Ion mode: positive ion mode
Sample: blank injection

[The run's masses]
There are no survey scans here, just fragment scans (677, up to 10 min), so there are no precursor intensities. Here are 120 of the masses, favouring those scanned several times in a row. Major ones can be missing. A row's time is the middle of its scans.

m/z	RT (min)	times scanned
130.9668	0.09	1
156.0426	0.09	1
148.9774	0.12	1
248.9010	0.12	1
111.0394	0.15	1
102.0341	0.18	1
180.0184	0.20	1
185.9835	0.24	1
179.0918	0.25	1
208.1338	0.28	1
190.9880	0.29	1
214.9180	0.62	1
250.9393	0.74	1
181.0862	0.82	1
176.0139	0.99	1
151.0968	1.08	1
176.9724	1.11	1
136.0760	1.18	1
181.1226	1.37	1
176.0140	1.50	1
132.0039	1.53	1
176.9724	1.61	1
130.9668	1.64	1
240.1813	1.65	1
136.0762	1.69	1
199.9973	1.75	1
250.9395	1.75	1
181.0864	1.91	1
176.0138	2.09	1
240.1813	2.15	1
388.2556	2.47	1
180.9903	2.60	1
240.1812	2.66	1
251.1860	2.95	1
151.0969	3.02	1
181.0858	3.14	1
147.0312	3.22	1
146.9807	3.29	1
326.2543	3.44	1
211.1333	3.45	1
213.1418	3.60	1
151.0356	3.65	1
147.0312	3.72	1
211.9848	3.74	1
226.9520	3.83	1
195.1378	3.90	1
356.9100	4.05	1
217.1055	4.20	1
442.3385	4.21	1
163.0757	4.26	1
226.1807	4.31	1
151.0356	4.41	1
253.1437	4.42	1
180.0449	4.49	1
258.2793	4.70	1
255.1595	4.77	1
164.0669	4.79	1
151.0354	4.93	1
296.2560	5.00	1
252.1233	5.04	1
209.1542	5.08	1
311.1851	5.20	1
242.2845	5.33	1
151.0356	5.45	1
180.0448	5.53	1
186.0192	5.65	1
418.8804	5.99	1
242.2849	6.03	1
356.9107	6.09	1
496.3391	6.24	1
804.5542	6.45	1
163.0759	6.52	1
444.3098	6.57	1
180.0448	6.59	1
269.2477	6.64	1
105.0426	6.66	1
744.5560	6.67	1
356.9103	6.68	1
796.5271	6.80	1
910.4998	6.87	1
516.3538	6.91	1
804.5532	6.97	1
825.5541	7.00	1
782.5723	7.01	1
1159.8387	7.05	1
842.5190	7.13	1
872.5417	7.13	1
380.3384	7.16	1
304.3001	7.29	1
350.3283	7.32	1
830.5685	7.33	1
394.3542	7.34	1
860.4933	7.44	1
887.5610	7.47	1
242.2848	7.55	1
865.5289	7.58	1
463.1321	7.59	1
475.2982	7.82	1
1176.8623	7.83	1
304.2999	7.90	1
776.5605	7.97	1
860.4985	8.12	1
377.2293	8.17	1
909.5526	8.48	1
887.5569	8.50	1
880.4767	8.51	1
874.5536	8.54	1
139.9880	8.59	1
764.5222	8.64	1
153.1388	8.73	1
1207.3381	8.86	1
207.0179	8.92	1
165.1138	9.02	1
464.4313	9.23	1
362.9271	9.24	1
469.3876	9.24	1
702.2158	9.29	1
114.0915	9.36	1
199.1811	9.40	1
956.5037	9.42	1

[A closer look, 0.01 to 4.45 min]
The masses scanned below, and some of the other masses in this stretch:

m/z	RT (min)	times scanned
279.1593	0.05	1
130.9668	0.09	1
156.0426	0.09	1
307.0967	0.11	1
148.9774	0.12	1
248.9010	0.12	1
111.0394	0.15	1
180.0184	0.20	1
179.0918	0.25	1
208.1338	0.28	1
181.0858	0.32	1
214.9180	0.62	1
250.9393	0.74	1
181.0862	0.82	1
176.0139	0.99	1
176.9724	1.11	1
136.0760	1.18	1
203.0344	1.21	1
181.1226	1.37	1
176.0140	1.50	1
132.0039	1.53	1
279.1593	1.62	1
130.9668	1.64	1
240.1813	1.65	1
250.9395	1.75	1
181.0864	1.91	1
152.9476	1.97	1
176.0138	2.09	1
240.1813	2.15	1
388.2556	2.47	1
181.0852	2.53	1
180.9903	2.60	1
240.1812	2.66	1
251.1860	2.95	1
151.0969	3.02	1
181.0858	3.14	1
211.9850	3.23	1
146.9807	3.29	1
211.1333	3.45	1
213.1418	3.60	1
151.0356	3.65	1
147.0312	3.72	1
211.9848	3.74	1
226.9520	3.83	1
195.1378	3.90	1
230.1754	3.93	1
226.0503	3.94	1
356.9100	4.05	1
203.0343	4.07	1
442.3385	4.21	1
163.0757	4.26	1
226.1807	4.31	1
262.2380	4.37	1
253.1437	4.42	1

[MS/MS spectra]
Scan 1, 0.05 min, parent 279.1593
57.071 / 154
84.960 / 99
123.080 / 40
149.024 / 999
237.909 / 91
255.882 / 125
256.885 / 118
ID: Likely formula C16H22O4 ([M+H]+, ion C16H23O4+). Estimated probability 0.91. Likely class: Benzene and substituted derivatives.
Possible structures for C16H22O4 [M+H]+ (probability):
  Dibutyl phthalate, CCCCOC(=O)c1ccccc1C(=O)OCCCC: 39%
  Diisobutyl phthalate, CC(C)COC(=O)c1ccccc1C(=O)OCC(C)C: 7%
  other: 54%
Assigned peaks:
  57.071 C4H9+
  123.080 C8H11O+
  149.024 C8H5O3+

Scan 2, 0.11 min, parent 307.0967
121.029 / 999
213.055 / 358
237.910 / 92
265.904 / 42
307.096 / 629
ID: Best ion formula, uncertain: C19H15O4+. Estimated probability 0.51.
Possible structures for C19H14O4 [M+H]+ (probability):
  Cc1ccc2occ(C=CC(=O)c3ccccc3O)c(=O)c2c1: 46%
  other: 54%
Assigned peaks:
  121.029 C7H5O2+
  213.055 C13H9O3+ loss of C6H6O
  307.096 C19H15O4+ precursor

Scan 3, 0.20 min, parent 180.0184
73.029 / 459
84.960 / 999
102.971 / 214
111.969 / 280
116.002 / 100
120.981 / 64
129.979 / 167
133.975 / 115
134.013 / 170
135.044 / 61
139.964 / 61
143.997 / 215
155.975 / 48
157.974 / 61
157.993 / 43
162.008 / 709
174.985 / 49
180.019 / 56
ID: Mass differences fit H2O to 162.008, 2 H2O to 143.997, CH2O2 to 134.013, CH2O2 + H2O to 116.002.

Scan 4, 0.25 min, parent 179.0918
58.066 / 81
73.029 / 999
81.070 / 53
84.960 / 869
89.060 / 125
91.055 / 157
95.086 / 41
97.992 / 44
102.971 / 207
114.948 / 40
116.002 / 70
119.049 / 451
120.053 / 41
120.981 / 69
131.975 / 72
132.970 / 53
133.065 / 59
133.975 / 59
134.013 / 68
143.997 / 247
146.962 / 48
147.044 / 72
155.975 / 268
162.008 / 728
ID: Unknown.

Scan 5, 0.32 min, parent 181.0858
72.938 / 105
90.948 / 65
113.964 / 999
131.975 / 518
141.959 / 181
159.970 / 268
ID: Reads as inorganic or metal-containing ion. Estimated probability 0.80.

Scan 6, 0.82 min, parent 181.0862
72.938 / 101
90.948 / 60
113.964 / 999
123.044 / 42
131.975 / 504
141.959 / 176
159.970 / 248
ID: Reads as inorganic or metal-containing ion. Estimated probability 0.80.

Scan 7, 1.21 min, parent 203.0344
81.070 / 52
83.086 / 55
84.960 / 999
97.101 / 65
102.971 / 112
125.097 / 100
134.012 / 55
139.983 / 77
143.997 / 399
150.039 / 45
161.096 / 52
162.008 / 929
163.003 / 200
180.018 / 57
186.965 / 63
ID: Probably not a sample metabolite as such: calcium adduct ion, CaC5H11N2O4+. Estimated probability 0.66.

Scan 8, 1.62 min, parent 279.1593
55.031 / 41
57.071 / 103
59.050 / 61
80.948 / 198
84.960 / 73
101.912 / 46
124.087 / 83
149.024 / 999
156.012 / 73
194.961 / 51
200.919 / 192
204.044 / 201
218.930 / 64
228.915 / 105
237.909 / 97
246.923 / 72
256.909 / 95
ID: Composition C16H23O4+; not identified further. Estimated probability 0.94. Likely class: Benzene and substituted derivatives.
Possible structures for C16H22O4 [M+H]+ (probability):
  O=C1CCC2(CC1)OOC1(O2)C2CC3CC(C2)CC1C3: 16%
  Dibutyl phthalate, CCCCOC(=O)c1ccccc1C(=O)OCCCC: 6%
  other: 78%
Assigned peaks:
  57.071 C4H9+
  59.050 C3H7O+
  149.024 C8H5O3+

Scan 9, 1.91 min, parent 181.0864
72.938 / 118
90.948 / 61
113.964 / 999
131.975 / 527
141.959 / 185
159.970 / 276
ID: Reads as inorganic or metal-containing ion. Estimated probability 0.80.

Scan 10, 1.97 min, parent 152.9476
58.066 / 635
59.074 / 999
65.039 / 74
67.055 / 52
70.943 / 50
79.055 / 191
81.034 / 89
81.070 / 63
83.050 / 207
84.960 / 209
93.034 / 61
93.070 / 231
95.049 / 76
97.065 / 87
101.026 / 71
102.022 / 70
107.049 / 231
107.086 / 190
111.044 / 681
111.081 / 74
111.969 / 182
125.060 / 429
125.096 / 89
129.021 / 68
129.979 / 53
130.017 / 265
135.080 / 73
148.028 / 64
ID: Unknown.

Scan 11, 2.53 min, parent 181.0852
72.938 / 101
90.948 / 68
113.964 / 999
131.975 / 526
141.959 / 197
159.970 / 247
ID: Reads as inorganic or metal-containing ion. Estimated probability 0.80.

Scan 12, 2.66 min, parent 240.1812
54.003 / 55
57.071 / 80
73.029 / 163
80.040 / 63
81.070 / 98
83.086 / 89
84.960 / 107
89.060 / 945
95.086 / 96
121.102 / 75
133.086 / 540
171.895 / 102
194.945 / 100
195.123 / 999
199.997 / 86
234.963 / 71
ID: [M+NH4]+ of C10H22O5, probably 3,6,9,12-Tetraoxatetradecan-1-ol, CCOCCOCCOCCOCCO. Estimated probability 0.71.
Possible structures for C10H22O5 [M+NH4]+ (probability):
  3,6,9,12-Tetraoxatetradecan-1-ol, CCOCCOCCOCCOCCO: 71%
  other: 29%
Assigned peaks:
  57.071 C4H9+
  73.029 C3H5O2+
  81.070 C6H9+
  83.086 C6H11+
  89.060 C4H9O2+
  95.086 C7H11+
  121.102 C9H13+
  195.123 C8H19O5+ loss of C2H7N

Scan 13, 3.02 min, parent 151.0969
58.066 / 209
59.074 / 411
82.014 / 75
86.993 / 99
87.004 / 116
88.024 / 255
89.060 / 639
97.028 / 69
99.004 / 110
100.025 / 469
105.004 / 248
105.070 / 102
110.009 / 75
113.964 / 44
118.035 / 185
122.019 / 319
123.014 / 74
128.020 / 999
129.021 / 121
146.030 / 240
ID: Composition C6H15O4+; not identified further. Some main peaks are unassigned, so the spectrum may be mixed.

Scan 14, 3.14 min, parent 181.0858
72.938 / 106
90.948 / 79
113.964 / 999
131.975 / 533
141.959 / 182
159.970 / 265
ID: Reads as inorganic or metal-containing ion. Estimated probability 0.80.

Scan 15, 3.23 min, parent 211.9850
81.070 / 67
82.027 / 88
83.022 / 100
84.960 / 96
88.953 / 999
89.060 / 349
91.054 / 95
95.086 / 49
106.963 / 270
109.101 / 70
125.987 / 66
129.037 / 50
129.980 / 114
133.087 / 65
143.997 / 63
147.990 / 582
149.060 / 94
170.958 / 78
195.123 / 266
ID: No annotation.

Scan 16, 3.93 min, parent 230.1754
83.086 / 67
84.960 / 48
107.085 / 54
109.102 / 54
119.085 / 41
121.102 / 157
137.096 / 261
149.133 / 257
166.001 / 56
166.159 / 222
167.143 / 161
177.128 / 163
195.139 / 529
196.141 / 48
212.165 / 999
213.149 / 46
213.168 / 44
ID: Composition C12H24NO3+; not identified further. Estimated probability 1.00.
Assigned peaks:
  83.086 C6H11+
  107.085 C8H11+
  109.102 C8H13+
  119.085 C9H11+
  121.102 C9H13+
  137.096 C9H13O+
  149.133 C11H17+
  166.159 C11H20N+ loss of CH2O2 + H2O
  167.143 C11H19O+ loss of CH5NO2
  177.128 C12H17O+ loss of 2 H2O + NH3
  195.139 C12H19O2+ loss of H2O + NH3
  212.165 C12H22NO2+ loss of H2O
  213.149 C12H21O3+ loss of NH3

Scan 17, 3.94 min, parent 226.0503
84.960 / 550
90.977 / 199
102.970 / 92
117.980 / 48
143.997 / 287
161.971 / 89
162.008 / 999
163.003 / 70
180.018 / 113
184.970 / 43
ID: Probably not a sample metabolite as such: calcium adduct ion, CaC7H12N3O3+. Estimated probability 0.79.

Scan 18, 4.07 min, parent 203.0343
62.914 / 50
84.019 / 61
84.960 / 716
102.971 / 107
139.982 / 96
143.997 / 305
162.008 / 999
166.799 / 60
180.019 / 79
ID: Probably not a sample metabolite as such: calcium adduct ion, CaC5H11N2O4+. Estimated probability 0.66.

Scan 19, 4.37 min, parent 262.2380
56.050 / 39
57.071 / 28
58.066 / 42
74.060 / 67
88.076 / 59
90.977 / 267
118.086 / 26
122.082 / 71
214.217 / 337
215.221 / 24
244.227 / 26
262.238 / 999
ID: Composition C14H32NO3+; not identified further. Estimated probability 0.94. Likely class: Organonitrogen compounds.
Possible structures for C14H32NO3 [M]+ (probability):
  CCCCCCCCCC[N+](O)(CCO)CCO (in silico): 15%
  other: 85%
Assigned peaks:
  56.050 C3H6N+
  57.071 C4H9+
  58.066 C3H8N+
  74.060 C3H8NO+
  88.076 C4H10NO+
  118.086 C5H12NO2+
  122.082 C4H12NO3+
  214.217 C13H28NO+ loss of CH4O2
  244.227 C14H30NO2+ loss of H2O
  262.238 C14H32NO3+ precursor

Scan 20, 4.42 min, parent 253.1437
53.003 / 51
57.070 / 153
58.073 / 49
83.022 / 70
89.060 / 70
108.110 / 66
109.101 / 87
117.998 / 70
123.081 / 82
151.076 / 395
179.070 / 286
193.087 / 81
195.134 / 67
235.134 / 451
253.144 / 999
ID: Likely formula C14H20O4 ([M+H]+, ion C14H21O4+). Estimated probability 0.81.
Assigned peaks:
  53.003 C3HO+
  57.070 C4H9+
  109.101 C8H13+
  123.081 C8H11O+
  151.076 C9H11O2+
  179.070 C10H11O3+ loss of C4H10O
  193.087 C11H13O3+ loss of C3H8O
  235.134 C14H19O3+ loss of H2O
  253.144 C14H21O4+ precursor

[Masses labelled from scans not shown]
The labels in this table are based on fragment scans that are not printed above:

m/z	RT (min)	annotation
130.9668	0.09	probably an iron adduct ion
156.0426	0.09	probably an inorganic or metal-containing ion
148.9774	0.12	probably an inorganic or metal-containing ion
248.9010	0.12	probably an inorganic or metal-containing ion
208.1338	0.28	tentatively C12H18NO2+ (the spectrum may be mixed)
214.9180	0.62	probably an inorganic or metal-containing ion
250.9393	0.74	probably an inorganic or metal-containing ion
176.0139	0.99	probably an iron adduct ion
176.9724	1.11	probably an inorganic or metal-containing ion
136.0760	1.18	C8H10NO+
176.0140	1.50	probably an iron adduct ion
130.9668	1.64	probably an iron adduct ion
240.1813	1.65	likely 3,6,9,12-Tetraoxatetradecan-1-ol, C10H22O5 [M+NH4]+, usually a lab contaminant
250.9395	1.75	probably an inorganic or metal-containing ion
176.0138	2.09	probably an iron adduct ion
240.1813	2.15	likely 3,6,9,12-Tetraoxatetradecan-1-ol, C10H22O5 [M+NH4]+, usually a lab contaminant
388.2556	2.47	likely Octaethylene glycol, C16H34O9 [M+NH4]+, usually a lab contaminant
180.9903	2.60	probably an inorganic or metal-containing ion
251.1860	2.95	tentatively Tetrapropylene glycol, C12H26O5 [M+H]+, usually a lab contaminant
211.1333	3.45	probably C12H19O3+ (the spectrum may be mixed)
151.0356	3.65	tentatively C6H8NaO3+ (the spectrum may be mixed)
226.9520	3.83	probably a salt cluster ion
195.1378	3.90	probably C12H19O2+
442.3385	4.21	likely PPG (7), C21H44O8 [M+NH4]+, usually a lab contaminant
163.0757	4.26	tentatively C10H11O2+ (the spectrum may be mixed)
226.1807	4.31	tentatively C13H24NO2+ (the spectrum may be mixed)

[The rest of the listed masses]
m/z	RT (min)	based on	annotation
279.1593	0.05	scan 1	probably C16H22O4 [M+H]+
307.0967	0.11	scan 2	tentatively C19H15O4+
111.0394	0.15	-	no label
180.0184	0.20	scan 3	no label
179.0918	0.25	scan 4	no label
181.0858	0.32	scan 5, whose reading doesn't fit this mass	no label
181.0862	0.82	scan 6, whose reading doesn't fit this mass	no label
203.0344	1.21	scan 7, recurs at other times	probably a calcium adduct ion (perhaps background, or a peak's tail)
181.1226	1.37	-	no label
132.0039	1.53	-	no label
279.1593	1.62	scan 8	C16H23O4+
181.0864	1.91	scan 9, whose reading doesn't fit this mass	no label
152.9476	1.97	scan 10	no label
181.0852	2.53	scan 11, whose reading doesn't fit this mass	no label
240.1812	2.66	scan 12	likely 3,6,9,12-Tetraoxatetradecan-1-ol, C10H22O5 [M+NH4]+, usually a lab contaminant
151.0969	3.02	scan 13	probably C6H15O4+ (the spectrum may be mixed)
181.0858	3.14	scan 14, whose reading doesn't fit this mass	no label
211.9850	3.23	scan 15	no label
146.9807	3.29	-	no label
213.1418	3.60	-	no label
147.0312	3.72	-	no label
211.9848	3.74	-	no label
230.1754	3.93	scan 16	C12H24NO3+
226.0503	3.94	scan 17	probably a calcium adduct ion
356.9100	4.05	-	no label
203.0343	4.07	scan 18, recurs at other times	probably a calcium adduct ion (perhaps background, or a peak's tail)
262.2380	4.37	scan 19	C14H32NO3+
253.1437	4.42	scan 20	probably C14H20O4 [M+H]+